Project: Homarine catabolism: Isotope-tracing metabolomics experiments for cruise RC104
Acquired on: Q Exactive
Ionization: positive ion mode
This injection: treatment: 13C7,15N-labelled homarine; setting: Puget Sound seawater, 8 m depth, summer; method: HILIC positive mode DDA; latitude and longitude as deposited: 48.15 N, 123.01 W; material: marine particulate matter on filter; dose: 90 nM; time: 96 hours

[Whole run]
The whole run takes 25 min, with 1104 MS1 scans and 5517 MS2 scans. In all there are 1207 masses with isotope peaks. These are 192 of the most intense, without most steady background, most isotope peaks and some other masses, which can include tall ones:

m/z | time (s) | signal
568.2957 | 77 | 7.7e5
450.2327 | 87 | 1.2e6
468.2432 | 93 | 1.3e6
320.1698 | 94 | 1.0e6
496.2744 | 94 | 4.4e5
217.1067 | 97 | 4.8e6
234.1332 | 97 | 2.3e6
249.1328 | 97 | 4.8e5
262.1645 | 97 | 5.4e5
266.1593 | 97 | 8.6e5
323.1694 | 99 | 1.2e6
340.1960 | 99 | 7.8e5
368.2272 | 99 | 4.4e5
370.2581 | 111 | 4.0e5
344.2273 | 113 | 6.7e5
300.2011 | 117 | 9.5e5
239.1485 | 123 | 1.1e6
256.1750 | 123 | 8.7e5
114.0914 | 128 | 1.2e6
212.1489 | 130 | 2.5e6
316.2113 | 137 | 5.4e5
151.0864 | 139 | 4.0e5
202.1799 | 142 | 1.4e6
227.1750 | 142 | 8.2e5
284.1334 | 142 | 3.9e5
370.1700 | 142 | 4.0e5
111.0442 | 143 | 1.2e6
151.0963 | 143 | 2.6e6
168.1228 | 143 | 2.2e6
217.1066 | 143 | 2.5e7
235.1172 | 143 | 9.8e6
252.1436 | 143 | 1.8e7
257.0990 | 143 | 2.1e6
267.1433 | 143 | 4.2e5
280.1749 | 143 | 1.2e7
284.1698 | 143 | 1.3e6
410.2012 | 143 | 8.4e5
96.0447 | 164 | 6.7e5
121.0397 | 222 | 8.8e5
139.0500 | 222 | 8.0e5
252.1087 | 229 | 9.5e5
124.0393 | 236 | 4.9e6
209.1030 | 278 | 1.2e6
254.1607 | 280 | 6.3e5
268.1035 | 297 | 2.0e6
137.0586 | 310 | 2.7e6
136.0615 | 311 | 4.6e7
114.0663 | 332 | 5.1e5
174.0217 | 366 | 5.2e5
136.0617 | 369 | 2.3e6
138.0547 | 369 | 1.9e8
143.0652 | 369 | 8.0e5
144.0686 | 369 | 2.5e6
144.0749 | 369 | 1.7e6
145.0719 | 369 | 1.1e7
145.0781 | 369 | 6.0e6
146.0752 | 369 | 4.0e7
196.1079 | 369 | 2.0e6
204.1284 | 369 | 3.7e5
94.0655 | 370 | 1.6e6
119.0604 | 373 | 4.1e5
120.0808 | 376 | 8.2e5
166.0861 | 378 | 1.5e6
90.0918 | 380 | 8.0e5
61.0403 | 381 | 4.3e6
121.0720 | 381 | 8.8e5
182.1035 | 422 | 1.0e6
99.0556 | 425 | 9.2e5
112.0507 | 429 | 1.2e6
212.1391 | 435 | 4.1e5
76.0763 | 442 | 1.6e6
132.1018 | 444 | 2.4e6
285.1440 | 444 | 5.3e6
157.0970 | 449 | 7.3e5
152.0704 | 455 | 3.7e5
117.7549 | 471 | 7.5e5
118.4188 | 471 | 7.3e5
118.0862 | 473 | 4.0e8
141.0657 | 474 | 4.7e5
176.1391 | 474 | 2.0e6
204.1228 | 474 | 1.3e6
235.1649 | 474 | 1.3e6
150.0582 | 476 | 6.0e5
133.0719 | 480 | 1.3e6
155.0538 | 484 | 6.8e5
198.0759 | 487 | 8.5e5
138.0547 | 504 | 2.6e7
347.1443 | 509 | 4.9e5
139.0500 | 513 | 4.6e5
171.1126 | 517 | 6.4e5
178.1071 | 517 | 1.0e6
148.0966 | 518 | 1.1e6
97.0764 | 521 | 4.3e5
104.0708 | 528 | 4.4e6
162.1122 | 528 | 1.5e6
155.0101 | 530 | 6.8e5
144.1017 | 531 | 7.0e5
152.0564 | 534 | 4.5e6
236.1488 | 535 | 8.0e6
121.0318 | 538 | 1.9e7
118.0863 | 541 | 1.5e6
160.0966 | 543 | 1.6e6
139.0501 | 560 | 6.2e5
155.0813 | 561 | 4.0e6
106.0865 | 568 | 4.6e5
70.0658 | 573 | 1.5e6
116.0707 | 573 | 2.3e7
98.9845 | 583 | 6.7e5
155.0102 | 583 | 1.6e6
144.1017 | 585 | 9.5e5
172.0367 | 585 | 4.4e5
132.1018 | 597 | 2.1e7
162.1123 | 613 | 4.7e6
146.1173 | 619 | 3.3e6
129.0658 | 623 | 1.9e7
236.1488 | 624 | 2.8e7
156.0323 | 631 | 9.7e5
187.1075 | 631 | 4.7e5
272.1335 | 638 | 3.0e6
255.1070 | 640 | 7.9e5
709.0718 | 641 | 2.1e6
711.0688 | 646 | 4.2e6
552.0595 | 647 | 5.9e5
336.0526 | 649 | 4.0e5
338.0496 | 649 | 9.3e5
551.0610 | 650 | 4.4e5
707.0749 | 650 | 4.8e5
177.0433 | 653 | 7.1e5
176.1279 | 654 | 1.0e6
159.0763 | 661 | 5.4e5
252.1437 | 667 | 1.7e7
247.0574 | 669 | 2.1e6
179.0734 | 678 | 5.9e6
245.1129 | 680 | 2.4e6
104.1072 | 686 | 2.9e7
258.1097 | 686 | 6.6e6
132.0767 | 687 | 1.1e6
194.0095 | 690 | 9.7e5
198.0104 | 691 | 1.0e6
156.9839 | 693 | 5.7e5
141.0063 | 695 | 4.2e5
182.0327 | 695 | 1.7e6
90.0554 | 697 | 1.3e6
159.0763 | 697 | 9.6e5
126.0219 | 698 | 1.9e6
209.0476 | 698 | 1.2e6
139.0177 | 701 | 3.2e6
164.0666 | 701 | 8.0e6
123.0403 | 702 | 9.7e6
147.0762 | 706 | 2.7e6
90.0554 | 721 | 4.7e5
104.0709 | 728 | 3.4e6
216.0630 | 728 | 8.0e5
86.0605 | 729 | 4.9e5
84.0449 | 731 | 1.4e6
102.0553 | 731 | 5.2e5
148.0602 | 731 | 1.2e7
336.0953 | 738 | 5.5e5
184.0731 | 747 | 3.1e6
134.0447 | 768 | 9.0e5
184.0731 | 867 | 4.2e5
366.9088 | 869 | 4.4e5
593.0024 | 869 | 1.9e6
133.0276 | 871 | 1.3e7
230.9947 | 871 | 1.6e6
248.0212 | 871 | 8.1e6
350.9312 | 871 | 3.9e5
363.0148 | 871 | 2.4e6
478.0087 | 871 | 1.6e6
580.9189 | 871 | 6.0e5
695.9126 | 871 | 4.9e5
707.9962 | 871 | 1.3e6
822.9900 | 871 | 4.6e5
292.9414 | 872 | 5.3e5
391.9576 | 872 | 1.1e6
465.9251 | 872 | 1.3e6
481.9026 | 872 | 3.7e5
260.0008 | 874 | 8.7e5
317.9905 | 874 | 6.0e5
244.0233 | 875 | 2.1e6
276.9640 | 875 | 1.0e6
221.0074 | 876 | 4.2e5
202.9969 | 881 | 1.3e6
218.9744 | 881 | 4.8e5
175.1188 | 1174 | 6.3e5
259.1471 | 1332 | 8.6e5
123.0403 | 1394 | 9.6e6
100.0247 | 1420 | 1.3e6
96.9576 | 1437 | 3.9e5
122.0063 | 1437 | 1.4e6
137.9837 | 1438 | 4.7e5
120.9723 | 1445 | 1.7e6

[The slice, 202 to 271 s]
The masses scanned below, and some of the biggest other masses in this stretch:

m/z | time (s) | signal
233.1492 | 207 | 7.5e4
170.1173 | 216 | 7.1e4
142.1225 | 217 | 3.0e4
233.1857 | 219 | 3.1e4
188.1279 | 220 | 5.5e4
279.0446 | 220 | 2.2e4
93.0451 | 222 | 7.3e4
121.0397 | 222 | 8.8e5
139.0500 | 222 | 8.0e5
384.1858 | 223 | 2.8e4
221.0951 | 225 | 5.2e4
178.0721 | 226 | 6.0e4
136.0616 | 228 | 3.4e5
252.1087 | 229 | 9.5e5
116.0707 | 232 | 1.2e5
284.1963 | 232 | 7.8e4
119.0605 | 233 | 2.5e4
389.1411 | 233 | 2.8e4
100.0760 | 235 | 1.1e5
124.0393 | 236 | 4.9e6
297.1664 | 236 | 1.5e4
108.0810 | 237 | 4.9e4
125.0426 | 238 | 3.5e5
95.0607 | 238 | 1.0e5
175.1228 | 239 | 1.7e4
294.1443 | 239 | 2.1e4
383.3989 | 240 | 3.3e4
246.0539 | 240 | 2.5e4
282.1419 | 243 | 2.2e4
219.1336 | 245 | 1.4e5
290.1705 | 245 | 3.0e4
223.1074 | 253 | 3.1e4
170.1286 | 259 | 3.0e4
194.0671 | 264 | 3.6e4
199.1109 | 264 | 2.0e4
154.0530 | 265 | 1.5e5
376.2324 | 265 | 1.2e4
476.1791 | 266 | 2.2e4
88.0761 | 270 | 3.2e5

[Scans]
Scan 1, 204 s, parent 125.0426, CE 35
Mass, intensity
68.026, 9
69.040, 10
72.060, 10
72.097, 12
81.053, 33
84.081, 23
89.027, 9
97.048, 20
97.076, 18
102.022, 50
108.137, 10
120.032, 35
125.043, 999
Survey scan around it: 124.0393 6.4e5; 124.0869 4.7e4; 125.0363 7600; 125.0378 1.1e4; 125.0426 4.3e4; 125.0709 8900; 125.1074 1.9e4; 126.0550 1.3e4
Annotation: Tentative composition C6H6NO2+. The selected precursor is its M+1 isotope peak. The spectrum may be mixed.

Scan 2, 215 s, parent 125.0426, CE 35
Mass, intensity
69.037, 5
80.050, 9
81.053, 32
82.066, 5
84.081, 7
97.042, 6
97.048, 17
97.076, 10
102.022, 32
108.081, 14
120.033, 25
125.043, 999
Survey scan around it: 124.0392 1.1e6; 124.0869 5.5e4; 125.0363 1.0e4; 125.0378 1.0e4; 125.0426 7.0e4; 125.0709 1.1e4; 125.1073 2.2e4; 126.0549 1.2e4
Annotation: Composition C6H6NO2+; not identified further. The selected precursor is its M+1 isotope peak.

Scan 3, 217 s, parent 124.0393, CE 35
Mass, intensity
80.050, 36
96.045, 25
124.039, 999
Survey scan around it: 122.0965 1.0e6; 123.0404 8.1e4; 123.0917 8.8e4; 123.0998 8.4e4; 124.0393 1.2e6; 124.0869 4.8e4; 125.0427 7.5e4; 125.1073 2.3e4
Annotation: Likely nicotinic acid, O=C(O)c1cccnc1 (C6H5NO2, [M+H]+). Class: Pyridines and derivatives.
Peaks: m/z 80.050 C5H6N+ loss of CO2; m/z 96.045 C5H6NO+ loss of CO; m/z 124.039 C6H6NO2+ precursor
Ranked candidates for C6H5NO2 [M+H]+: nicotinic acid, O=C(O)c1cccnc1 (76%); Isonicotinic acid, O=C(O)c1ccncc1 (10%); none of these (14%)

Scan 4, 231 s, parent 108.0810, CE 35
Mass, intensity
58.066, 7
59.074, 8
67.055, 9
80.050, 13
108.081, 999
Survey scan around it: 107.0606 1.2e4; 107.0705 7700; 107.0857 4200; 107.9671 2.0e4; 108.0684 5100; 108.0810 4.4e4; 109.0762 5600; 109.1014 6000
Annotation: Tentative composition C7H10N+.
Peaks: m/z 58.066 C3H8N+ loss of C4H2; m/z 67.055 C5H7+ loss of C2H3N; m/z 80.050 C5H6N+ loss of C2H4; m/z 108.081 C7H10N+ precursor
Ranked candidates for C7H10N [M]+: 1-ethylpyridin-1-ium, CC[n+]1ccccc1 (12%); none of these (88%)

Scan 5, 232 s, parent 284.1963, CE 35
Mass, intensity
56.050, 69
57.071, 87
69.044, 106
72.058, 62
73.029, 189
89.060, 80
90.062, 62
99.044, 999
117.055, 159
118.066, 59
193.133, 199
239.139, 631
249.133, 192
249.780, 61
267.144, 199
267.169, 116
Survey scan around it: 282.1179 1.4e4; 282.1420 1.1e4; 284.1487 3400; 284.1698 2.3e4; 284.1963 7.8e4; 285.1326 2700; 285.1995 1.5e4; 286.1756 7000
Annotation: Tentative composition C14H26N3O3+. This scan alone may not settle the call.
Peaks: m/z 56.050 C3H6N+; m/z 57.071 C4H9+; m/z 69.044 C3H5N2+; m/z 73.029 C3H5O2+; m/z 99.044 C5H7O2+; m/z 117.055 C5H9O3+; m/z 118.066 C8H8N+; m/z 193.133 C11H17N2O+ loss of C3H9NO2; m/z 239.139 C12H19N2O3+ loss of C2H7N

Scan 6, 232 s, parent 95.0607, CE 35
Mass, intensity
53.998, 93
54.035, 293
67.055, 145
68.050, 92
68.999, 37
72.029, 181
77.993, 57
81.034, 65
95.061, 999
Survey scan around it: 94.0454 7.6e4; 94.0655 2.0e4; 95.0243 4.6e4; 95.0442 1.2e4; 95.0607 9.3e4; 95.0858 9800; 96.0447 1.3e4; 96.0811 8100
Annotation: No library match. No confident formula. Neutral losses: HCN to 68.050. Low-mass fragments fit 68.050 C4H6N+, 67.055 C5H7+.

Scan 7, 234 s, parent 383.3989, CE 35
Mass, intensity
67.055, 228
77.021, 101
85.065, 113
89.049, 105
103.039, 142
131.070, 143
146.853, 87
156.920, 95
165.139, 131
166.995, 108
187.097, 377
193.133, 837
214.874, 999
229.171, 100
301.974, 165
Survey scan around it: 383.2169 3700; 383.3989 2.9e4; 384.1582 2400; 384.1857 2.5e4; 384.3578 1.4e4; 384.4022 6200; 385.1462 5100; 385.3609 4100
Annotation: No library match. No confident formula. Low-mass fragments fit 165.139 C10H17N2+, 131.070 C6H11O3+, 103.039 C4H7O3+, 85.065 C5H9O+, 67.055 C5H7+.

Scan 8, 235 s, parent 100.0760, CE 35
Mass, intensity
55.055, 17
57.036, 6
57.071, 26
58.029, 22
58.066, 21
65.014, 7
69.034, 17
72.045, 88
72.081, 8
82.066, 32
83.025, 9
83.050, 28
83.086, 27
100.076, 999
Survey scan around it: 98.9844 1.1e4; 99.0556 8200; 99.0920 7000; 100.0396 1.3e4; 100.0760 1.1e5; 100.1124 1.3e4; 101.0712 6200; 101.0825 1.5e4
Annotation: Likely formula C5H9NO ([M+H]+, ion C5H10NO+).
Peaks: m/z 55.055 C4H7+ loss of CH3NO; m/z 57.071 C4H9+ loss of HNCO; m/z 58.029 C2H4NO+ loss of C3H6; m/z 58.066 C3H8N+ loss of C2H2O; m/z 69.034 C4H5O+ loss of CH5N; m/z 72.045 C3H6NO+ loss of C2H4; m/z 72.081 C4H10N+ loss of CO; m/z 82.066 C5H8N+ loss of H2O; m/z 83.050 C5H7O+ loss of NH3; m/z 100.076 C5H10NO+ precursor
Ranked candidates for C5H9NO [M+H]+: Butyl isocyanate, CCCCN=C=O (17%); 4-ethylazetidin-2-one, CCC1CC(=O)N1 (7%); none of these (76%)

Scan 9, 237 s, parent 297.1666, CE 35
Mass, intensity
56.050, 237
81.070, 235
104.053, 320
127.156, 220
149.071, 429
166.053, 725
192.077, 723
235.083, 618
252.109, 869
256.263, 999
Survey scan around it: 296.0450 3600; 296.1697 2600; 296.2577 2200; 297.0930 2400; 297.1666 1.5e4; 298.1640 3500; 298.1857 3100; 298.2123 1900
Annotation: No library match. No confident formula. Neutral losses: C2H7N to 252.109. Low-mass fragments fit 81.070 C6H9+.

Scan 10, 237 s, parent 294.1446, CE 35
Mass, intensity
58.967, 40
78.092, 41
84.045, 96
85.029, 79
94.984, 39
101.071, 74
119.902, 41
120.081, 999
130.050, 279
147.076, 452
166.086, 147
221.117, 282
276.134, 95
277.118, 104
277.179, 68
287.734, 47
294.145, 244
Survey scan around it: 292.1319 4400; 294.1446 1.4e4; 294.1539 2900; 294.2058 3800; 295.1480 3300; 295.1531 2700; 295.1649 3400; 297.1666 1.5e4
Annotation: [M+H]+ of C14H19N3O4; a weak lead is Phe-Gln, NC(=O)CCC(NC(=O)C(N)Cc1ccccc1)C(=O)O or something close to it. Class: Carboxylic acids and derivatives.
Peaks: m/z 84.045 C4H6NO+; m/z 85.029 C4H5O2+; m/z 101.071 C4H9N2O+; m/z 120.081 C8H10N+; m/z 130.050 C5H8NO3+; m/z 147.076 C5H11N2O3+; m/z 166.086 C9H12NO2+; m/z 221.117 C13H17O3+ loss of CH3N3O; m/z 276.134 C14H18N3O3+ loss of H2O; m/z 294.145 C14H20N3O4+ precursor
Ranked candidates for C14H19N3O4 [M+H]+: Phe-Gln, NC(=O)CCC(NC(=O)C(N)Cc1ccccc1)C(=O)O (38%); none of these (62%)

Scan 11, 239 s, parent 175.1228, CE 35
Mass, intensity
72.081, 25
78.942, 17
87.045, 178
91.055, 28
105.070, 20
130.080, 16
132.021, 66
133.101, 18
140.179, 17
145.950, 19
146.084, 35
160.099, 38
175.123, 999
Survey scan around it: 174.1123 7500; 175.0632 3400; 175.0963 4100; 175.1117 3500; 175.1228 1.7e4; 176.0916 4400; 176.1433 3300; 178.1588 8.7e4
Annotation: Tentative composition C11H15N2+.

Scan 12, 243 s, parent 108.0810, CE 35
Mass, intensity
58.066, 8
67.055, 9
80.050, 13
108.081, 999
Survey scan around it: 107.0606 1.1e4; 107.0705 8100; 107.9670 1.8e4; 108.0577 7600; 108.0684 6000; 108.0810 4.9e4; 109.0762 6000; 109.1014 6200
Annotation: Tentative composition C7H10N+.
Peaks: m/z 58.066 C3H8N+ loss of C4H2; m/z 67.055 C5H7+ loss of C2H3N; m/z 80.050 C5H6N+ loss of C2H4; m/z 108.081 C7H10N+ precursor
Ranked candidates for C7H10N [M]+: 1-ethylpyridin-1-ium, CC[n+]1ccccc1 (12%); none of these (88%)

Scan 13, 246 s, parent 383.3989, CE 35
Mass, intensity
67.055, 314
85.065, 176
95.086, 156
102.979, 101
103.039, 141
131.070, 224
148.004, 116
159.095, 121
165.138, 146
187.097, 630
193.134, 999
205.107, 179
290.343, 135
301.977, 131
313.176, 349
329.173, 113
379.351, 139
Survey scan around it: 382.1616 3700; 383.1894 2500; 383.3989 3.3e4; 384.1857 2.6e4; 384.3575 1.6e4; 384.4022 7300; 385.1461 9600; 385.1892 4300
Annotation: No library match. No confident formula. Low-mass fragments fit 131.070 C6H11O3+, 103.039 C4H7O3+, 95.086 C7H11+, 85.065 C5H9O+, 67.055 C5H7+.

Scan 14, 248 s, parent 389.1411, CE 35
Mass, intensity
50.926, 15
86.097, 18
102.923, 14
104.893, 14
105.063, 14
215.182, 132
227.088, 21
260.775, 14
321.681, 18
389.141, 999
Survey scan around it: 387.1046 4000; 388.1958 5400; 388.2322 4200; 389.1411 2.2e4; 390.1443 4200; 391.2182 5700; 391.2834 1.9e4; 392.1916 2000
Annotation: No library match. No confident formula. Neutral losses: C6H10O5 to 227.088. Low-mass fragments fit 86.097 C5H12N+.

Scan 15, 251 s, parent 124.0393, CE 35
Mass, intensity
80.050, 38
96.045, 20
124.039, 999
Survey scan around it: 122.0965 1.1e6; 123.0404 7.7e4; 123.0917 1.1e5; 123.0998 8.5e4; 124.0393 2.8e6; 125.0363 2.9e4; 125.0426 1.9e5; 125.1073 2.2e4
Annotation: [M+H]+ of C6H5NO2; best candidate, uncertain: nicotinic acid, O=C(O)c1cccnc1. Class: Pyridines and derivatives.
Peaks: m/z 80.050 C5H6N+ loss of CO2; m/z 96.045 C5H6NO+ loss of CO; m/z 124.039 C6H6NO2+ precursor
Ranked candidates for C6H5NO2 [M+H]+: nicotinic acid, O=C(O)c1cccnc1 (65%); Isonicotinic acid, O=C(O)c1ccncc1 (18%); none of these (17%)

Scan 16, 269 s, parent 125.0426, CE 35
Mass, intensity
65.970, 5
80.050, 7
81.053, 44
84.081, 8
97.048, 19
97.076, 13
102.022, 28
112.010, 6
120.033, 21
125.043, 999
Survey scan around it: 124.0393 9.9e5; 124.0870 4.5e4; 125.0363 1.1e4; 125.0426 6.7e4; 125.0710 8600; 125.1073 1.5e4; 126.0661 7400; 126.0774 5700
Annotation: Composition C6H6NO2+; not identified further. The selected precursor is its M+1 isotope peak.

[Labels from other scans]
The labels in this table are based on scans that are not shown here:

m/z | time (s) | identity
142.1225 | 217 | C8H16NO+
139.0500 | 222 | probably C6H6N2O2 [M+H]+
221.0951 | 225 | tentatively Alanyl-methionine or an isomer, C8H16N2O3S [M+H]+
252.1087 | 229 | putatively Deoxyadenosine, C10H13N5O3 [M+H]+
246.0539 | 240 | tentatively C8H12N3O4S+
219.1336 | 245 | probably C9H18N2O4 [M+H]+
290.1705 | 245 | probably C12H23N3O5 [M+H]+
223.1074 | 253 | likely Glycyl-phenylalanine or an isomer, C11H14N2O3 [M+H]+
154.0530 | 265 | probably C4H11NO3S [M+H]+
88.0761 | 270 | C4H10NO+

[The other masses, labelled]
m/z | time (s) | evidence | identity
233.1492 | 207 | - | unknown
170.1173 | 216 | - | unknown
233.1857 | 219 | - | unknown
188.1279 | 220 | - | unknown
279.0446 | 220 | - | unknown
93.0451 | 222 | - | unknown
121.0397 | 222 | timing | probably [M+H-H2O]+ of the molecule that gives 139.0500 (C6H6N2O2)
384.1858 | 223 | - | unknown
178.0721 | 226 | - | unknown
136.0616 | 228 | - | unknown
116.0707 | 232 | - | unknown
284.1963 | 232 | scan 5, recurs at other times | tentatively C14H26N3O3+ (perhaps background, or a peak's tail)
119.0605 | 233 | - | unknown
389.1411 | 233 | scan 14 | unknown
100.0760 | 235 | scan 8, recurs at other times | probably C5H9NO [M+H]+ (perhaps background, or a peak's tail)
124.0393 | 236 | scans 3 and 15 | likely nicotinic acid, C6H5NO2 [M+H]+
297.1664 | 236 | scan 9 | unknown
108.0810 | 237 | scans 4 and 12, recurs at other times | tentatively C7H10N+ (perhaps background, or a peak's tail)
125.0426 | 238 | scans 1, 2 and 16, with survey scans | probably an isotope peak of 124.0393
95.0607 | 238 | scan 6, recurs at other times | unknown (perhaps background, or a peak's tail)
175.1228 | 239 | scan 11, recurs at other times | tentatively C11H15N2+ (perhaps background, or a peak's tail)
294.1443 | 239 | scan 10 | tentatively Phe-Gln or an isomer, C14H19N3O4 [M+H]+
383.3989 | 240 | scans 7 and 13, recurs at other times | unknown (perhaps background, or a peak's tail)
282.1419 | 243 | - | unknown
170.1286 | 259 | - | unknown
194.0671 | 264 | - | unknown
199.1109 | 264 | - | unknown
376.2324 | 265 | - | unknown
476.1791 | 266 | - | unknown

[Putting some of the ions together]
- At 222 s, 2 masses probably come from one molecule, C6H6N2O2: 139.0500 [M+H]+ and 121.0397 [M+H-H2O]+.